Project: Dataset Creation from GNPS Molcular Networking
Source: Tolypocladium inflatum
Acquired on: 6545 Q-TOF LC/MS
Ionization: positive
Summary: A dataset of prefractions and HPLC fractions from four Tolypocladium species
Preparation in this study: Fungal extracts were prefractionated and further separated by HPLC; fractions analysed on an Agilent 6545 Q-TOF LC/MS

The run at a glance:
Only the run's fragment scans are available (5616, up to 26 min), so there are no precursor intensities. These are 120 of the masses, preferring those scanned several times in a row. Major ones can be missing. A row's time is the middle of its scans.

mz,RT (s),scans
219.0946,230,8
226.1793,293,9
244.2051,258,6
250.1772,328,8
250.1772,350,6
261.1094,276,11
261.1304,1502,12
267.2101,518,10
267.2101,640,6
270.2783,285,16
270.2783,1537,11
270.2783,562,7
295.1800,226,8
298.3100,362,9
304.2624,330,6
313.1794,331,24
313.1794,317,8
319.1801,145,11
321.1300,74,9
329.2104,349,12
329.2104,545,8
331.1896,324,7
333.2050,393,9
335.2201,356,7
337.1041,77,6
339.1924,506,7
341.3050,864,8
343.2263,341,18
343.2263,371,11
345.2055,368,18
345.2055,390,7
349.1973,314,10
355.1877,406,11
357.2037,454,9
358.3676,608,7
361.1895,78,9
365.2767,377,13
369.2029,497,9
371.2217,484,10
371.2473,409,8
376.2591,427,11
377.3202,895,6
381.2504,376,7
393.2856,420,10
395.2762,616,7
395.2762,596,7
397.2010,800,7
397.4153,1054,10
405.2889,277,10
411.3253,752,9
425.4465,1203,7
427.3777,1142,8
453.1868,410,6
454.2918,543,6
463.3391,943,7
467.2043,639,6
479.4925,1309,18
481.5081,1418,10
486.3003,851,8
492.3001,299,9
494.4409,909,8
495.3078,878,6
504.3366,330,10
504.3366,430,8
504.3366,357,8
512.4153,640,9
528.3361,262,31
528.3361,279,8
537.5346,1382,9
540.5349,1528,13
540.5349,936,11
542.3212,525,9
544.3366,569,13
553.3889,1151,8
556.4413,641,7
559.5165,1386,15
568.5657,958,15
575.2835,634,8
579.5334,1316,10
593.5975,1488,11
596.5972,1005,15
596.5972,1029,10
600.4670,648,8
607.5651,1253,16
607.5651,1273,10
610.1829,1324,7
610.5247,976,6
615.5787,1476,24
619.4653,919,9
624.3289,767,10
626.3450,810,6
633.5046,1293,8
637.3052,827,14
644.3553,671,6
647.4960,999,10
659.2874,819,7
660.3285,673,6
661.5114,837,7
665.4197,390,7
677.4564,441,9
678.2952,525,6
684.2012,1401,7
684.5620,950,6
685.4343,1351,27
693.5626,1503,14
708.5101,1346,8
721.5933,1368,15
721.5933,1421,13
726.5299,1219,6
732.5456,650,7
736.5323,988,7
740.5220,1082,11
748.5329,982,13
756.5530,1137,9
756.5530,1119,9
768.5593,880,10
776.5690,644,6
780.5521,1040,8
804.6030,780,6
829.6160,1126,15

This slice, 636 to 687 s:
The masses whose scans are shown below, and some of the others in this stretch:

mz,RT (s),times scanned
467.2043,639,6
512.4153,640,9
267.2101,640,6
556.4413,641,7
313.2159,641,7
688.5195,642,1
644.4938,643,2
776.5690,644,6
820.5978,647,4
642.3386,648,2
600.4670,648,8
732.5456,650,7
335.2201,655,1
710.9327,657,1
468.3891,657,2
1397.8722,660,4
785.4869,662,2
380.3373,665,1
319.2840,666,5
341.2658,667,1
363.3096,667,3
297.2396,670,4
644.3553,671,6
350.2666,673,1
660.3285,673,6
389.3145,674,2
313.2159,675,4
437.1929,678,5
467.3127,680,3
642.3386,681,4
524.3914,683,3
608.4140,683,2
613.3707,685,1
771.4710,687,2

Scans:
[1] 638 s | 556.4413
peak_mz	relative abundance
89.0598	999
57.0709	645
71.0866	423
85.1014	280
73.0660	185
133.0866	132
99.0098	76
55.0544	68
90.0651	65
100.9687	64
Tentatively Octaethylene glycol monododecyl ether, CCCCCCCCCCCCOCCOCCOCCOCCOCCOCCOCCOCCO or a related isomer (C28H58O9, [M+NH4]+). Class: Organooxygen compounds. This scan alone may not settle the call.
Peaks:
  55.0544: C4H7+
  85.1014: C6H13+
  89.0598: C4H9O2+
  133.0866: C6H13O3+

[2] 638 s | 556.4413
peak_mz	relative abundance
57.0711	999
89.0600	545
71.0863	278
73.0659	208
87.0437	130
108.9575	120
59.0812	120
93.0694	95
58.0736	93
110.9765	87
Ion formula C28H62NO9+; adduct and structure open. This scan alone may not settle the call.

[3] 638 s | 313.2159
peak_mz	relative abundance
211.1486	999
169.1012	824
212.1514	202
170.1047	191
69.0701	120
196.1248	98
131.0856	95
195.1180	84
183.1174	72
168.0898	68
Ion C21H29O2+, likely [M+H]+ of C21H28O2; structure open. Class: Prenol lipids.
Peaks:
  69.0701: C5H9+
  131.0856: C10H11+
  169.1012: C13H13+
  183.1174: C14H15+
  211.1486: C16H19+

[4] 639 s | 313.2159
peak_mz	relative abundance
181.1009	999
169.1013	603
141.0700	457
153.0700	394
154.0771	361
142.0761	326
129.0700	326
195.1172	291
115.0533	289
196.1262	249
Ion C21H29O2+, likely [M+H]+ of C21H28O2; structure open.
Peaks:
  115.0533: C9H7+
  129.0700: C10H9+
  141.0700: C11H9+
  153.0700: C12H9+
  154.0771: C12H10+•
  169.1013: C13H13+
  181.1009: C14H13+
  195.1172: C15H15+

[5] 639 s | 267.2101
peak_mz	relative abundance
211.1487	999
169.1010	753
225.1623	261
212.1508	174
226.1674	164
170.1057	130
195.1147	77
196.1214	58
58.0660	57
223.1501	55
Ion formula probably C20H27+. This scan alone may not settle the call.
Peaks:
  169.1010: C13H13+ loss of C7H14
  211.1487: C16H19+ loss of C4H8

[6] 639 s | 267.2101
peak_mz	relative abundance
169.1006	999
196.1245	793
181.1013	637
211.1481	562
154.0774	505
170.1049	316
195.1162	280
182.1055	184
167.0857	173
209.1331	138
Ion formula probably C20H27+. This scan alone may not settle the call.
Peaks:
  154.0774: C12H10+•
  167.0857: C13H11+
  169.1006: C13H13+ loss of C7H14
  181.1013: C14H13+ loss of C6H14
  195.1162: C15H15+ loss of C5H12
  196.1245: C15H16+•
  209.1331: C16H17+ loss of C4H10
  211.1481: C16H19+ loss of C4H8

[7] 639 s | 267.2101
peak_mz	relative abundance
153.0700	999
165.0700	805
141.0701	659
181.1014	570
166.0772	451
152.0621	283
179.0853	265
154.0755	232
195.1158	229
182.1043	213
Ion formula probably C20H27+.

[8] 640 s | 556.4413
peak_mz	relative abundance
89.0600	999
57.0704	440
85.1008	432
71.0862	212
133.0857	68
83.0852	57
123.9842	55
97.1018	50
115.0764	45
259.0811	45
[M+NH4]+ of C28H58O9; probably Octaethylene glycol monododecyl ether, CCCCCCCCCCCCOCCOCCOCCOCCOCCOCCOCCOCCO or a near isomer. Class: Organooxygen compounds.
Peaks:
  57.0704: C4H9+
  71.0862: C5H11+
  83.0852: C6H11+
  85.1008: C6H13+
  89.0600: C4H9O2+
  97.1018: C7H13+
  133.0857: C6H13O3+

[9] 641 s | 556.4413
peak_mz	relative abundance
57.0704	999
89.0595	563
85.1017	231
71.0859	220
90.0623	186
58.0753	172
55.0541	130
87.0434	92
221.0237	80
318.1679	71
[M+NH4]+ of C28H58O9; probably Octaethylene glycol monododecyl ether, CCCCCCCCCCCCOCCOCCOCCOCCOCCOCCOCCOCCO or a near isomer.
Peaks:
  55.0541: C4H7+
  57.0704: C4H9+
  71.0859: C5H11+
  85.1017: C6H13+
  87.0434: C4H7O2+
  89.0595: C4H9O2+

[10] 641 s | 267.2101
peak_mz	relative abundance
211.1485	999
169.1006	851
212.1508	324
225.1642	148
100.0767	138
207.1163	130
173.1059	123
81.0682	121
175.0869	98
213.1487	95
Ion formula probably C20H27+.
Peaks:
  169.1006: C13H13+ loss of C7H14
  211.1485: C16H19+ loss of C4H8
  225.1642: C17H21+ loss of C3H6

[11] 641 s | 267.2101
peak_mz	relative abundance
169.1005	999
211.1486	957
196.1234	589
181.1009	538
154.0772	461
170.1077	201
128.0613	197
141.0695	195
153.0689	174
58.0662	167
Ion formula C20H27+; adduct and structure open. This scan alone may not settle the call.
Peaks:
  128.0613: C10H8+•
  141.0695: C11H9+
  153.0689: C12H9+
  154.0772: C12H10+•
  169.1005: C13H13+ loss of C7H14
  181.1009: C14H13+ loss of C6H14
  211.1486: C16H19+ loss of C4H8

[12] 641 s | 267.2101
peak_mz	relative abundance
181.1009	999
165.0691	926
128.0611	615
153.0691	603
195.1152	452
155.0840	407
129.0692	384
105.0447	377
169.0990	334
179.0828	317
Ion formula C20H27+; adduct and structure open.

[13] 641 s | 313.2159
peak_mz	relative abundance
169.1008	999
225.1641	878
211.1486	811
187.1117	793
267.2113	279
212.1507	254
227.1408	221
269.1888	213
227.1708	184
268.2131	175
Ion C21H29O2+, likely [M+H]+ of C21H28O2; structure open.
Peaks:
  169.1008: C13H13+
  187.1117: C13H15O+
  211.1486: C16H19+
  225.1641: C17H21+ loss of C4H8O2
  267.2113: C20H27+ loss of CH2O2
  269.1888: C19H25O+ loss of C2H4O

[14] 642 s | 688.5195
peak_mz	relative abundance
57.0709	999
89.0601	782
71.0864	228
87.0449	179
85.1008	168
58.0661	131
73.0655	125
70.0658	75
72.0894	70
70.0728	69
Ion formula C34H74NO12+; adduct and structure open. This scan alone may not settle the call.
Peaks:
  71.0864: C5H11+
  73.0655: C4H9O+
  85.1008: C6H13+
  87.0449: C4H7O2+
  89.0601: C4H9O2+

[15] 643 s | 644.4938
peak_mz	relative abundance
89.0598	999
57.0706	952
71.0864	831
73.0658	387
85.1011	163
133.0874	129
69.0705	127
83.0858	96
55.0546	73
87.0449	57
Tentatively CCCCCCCCCCCCOCCOCCOCCOCCOCCOCCOCCOCCOCCOCCO or a related isomer (C32H66O11, [M+NH4]+). This scan alone may not settle the call.
Peaks:
  55.0546: C4H7+
  57.0706: C4H9+
  69.0705: C5H9+
  71.0864: C5H11+
  83.0858: C6H11+
  85.1011: C6H13+
  87.0449: C4H7O2+
  89.0598: C4H9O2+

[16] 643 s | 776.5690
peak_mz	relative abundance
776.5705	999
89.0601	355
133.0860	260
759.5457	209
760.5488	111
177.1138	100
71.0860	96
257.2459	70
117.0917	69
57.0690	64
Ion formula probably C38H82NO14+. Class: Organooxygen compounds.
Peaks:
  57.0690: C4H9+
  71.0860: C5H11+
  89.0601: C4H9O2+
  117.0917: C6H13O2+
  133.0860: C6H13O3+
  177.1138: C11H15NO+•
  759.5457: C38H79O14+ loss of NH3
  776.5705: C38H82NO14+ (precursor)

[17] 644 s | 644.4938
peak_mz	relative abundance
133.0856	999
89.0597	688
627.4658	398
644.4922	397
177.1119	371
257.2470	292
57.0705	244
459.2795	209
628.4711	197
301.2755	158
Ion C32H70NO11+, likely [M+NH4]+ of C32H66O11; structure open. Class: Organooxygen compounds. This scan alone may not settle the call.
Possible structures for C32H66O11 [M+NH4]+ (probability):
  CCCCCCCCCCCCOCCOCCOCCOCCOCCOCCOCCOCCOCCOCCO 0.38
  CCCCCCCCCCCCC(O)COCCOCCOCCOCCOCCOCCOCCOCCOCCO 0.05
  something else 0.57
Peaks:
  57.0705: C4H9+
  89.0597: C4H9O2+
  133.0856: C6H13O3+
  177.1119: C8H17O4+
  257.2470: C16H33O2+
  301.2755: C21H35N+•
  459.2795: C20H43O11+
  627.4658: C32H67O11+ loss of NH3
  644.4922: C32H70NO11+ (precursor)

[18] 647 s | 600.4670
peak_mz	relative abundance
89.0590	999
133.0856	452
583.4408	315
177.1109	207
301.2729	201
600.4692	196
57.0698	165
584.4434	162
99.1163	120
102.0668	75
Tentatively Polidocanol, CCCCCCCCCCCCOCCOCCOCCOCCOCCOCCOCCOCCOCCO or a related isomer (C30H62O10, [M+NH4]+). This scan alone may not settle the call.
Peaks:
  57.0698: C4H9+
  89.0590: C4H9O2+
  99.1163: C7H15+
  133.0856: C6H13O3+
  301.2729: C18H37O3+
  583.4408: C30H63O10+ loss of NH3
  600.4692: C30H66NO10+ (precursor)

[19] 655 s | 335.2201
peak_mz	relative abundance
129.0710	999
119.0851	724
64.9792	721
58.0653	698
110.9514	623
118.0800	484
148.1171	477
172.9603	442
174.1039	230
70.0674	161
Small ions: 119.0851 C9H11+, 58.0653 C3H8N+. No formula scored well. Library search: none.

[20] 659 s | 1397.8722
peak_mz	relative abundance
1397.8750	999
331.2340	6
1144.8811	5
Ion C67H118N14NaO16+, likely [M+Na]+ of C67H118N14O16; structure open. Another ion of the same compound would help confirm this.

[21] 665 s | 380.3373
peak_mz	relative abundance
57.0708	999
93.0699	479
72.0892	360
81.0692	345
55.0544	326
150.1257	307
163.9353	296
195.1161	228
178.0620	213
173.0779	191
Ion formula probably C20H46NO5+. This scan alone may not settle the call.

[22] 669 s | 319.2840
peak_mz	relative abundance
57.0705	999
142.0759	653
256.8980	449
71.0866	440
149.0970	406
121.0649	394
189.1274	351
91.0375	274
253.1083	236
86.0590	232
Ion formula C18H39O4+; adduct and structure open. This scan alone may not settle the call.

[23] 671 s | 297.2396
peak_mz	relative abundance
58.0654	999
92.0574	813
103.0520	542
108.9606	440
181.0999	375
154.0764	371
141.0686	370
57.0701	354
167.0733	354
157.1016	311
Small ions: 58.0654 C3H8N+, 57.0701 C4H9+. No formula scored well. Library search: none.

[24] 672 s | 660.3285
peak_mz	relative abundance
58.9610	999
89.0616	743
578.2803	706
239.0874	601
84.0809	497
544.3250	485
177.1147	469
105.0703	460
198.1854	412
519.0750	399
Small ions: 84.0809 C5H10N+. Possible markers: 84.0809 (lysine or pipecolate immonium). No formula scored well. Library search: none.

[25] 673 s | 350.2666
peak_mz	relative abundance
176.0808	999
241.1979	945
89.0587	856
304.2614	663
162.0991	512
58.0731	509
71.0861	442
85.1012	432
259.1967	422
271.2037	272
Mass differences fit CH2O2 to 304.2614. Small ions: 85.1012 C6H13+. No formula scored well. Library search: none.

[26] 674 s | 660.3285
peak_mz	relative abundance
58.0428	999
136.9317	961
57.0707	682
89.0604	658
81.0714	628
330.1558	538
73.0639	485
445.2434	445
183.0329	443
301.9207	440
No formula scored well. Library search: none.

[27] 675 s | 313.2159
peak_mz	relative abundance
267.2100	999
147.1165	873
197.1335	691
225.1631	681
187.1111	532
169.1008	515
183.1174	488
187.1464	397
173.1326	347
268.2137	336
Ion C21H29O2+, likely [M+H]+ of C21H28O2; structure open. Class: Prenol lipids.
Peaks:
  147.1165: C11H15+
  169.1008: C13H13+
  173.1326: C13H17+
  183.1174: C14H15+
  187.1111: C13H15O+
  225.1631: C17H21+ loss of C4H8O2
  267.2100: C20H27+ loss of CH2O2

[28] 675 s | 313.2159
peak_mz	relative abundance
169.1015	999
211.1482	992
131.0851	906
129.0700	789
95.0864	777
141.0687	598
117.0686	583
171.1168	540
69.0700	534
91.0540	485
Ion C21H29O2+, likely [M+H]+ of C21H28O2; structure open.
Peaks:
  69.0700: C5H9+
  91.0540: C7H7+
  129.0700: C10H9+
  131.0851: C10H11+
  141.0687: C11H9+
  169.1015: C13H13+
  171.1168: C13H15+
  211.1482: C16H19+

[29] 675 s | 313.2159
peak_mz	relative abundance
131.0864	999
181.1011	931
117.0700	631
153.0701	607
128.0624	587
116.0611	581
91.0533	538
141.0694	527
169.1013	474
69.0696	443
Ion C21H29O2+, likely [M+H]+ of C21H28O2; structure open.
Possible structures for C21H28O2 [M+H]+ (probability):
  C#CCC12CCC(O)CC1=CCC1C3CCC(=O)C3(C)CCC12 0.15
  something else 0.85
Peaks:
  69.0696: C5H9+
  91.0533: C7H7+
  116.0611: C9H8+•
  117.0700: C9H9+
  128.0624: C10H8+•
  141.0694: C11H9+
  153.0701: C12H9+
  169.1013: C13H13+
  181.1011: C14H13+

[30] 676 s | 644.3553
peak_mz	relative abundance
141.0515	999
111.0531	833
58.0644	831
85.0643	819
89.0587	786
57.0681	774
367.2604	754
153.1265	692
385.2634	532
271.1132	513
Small ions: 85.0643 C5H9O+. No formula scored well. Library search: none.

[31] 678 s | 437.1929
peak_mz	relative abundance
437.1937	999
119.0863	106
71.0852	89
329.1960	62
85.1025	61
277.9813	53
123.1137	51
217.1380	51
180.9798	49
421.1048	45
Ion formula C24H30NaO6+; adduct and structure open. Another ion of the same compound would help confirm this.

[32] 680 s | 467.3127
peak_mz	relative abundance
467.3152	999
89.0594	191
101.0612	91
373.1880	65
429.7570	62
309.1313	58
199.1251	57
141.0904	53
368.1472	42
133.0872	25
Small ions: 141.0904 C8H13O2+, 89.0594 C4H9O2+. Possible markers: 89.0594 (polyethylene glycol unit). No formula scored well. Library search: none.

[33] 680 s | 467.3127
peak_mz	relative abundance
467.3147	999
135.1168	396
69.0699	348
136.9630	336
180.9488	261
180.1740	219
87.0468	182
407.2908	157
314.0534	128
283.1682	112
Mass differences fit C2H4O2 to 407.2908. Small ions: 135.1168 C10H15+, 69.0699 C5H9+. Formula candidates: C23H48O7P+ 0.39. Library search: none.

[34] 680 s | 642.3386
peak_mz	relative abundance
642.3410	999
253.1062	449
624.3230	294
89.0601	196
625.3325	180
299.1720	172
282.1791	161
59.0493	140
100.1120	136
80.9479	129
Small ions: 100.1120 C6H14N+, 89.0601 C4H9O2+, 59.0493 C3H7O+. Possible markers: 89.0601 (polyethylene glycol unit). No formula scored well. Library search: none.

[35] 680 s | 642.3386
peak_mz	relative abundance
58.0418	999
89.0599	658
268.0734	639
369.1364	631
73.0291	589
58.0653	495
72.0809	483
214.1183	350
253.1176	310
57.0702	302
Small ions: 89.0599 C4H9O2+, 72.0809 C4H10N+, 58.0653 C3H8N+, 57.0702 C4H9+. Possible markers: 89.0599 (polyethylene glycol unit). No formula scored well. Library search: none.

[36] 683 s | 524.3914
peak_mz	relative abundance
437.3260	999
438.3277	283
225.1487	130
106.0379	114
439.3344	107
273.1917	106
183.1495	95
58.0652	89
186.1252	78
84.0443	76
Small ions: 84.0443 C4H6NO+, 58.0652 C3H8N+. No formula scored well. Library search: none.

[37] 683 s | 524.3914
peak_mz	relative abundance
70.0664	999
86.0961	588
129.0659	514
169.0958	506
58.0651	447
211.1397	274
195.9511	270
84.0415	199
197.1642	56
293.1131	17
Small ions: 129.0659 C5H9N2O2+, 86.0961 C5H12N+, 58.0651 C3H8N+. Possible markers: 86.0961 (leucine or isoleucine immonium). No formula scored well. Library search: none.

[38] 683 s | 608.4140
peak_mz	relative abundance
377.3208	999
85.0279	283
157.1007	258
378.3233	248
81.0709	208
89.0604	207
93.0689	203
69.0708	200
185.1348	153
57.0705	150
Ion formula probably C34H58NO8+. This scan alone may not settle the call.

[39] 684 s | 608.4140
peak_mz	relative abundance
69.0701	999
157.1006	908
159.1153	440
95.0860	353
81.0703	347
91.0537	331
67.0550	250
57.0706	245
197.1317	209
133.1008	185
Ion formula probably C34H58NO8+.
Peaks:
  57.0706: C4H9+
  67.0550: C5H7+
  69.0701: C5H9+
  81.0703: C6H9+
  91.0537: C7H7+
  95.0860: C7H11+
  133.1008: C10H13+
  157.1006: C12H13+
  197.1317: C15H17+

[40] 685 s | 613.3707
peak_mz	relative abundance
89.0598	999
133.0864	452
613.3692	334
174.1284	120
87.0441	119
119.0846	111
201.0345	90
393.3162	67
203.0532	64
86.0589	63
Ion formula probably C34H54NaO8+. This scan alone may not settle the call.
Peaks:
  87.0441: C4H7O2+
  119.0846: C9H11+
  203.0532: C6H12NaO6+
  613.3692: C34H54NaO8+ (precursor)

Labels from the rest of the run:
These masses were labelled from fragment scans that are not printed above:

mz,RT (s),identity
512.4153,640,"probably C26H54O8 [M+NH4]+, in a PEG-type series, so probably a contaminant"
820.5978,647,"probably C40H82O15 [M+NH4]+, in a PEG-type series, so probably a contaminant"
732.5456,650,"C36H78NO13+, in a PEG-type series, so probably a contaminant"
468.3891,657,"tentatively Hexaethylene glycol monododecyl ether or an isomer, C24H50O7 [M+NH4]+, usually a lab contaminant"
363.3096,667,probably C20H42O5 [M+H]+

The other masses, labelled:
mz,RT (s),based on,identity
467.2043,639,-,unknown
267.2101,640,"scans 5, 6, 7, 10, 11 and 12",tentatively C20H27+
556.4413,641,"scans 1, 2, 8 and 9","likely Octaethylene glycol monododecyl ether or an isomer, C28H58O9 [M+NH4]+, usually a lab contaminant"
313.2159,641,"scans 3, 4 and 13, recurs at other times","probably C21H28O2 [M+H]+ (perhaps background, or a peak's tail)"
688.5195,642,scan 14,"probably C34H74NO12+, in a PEG-type series, so probably a contaminant"
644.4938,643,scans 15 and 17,"tentatively CCCCCCCCCCCCOCCOCCOCCOCCOCCOCCOCCOCCOCCOCCO or an isomer, C32H66O11 [M+NH4]+, usually a lab contaminant"
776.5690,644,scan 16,"tentatively C38H82NO14+, in a PEG-type series, so probably a contaminant"
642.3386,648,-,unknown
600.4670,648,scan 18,"tentatively Polidocanol or an isomer, C30H62O10 [M+NH4]+, usually a lab contaminant"
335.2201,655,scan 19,unknown
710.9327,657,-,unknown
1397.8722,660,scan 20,probably C67H118N14O16 [M+Na]+
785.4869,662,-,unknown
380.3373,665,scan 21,"tentatively C20H46NO5+, in a PEG-type series, so probably a contaminant"
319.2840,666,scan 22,probably C18H39O4+
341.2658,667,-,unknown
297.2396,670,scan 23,unknown
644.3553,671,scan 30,unknown
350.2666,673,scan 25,unknown
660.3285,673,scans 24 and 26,unknown
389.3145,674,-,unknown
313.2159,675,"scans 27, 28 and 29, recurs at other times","probably C21H28O2 [M+H]+ (perhaps background, or a peak's tail)"
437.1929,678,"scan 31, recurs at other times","probably C24H30NaO6+ (perhaps background, or a peak's tail)"
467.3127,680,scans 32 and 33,unknown
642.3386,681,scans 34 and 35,unknown
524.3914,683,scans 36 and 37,unknown
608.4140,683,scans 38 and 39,tentatively C34H58NO8+
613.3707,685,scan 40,tentatively C34H54NaO8+
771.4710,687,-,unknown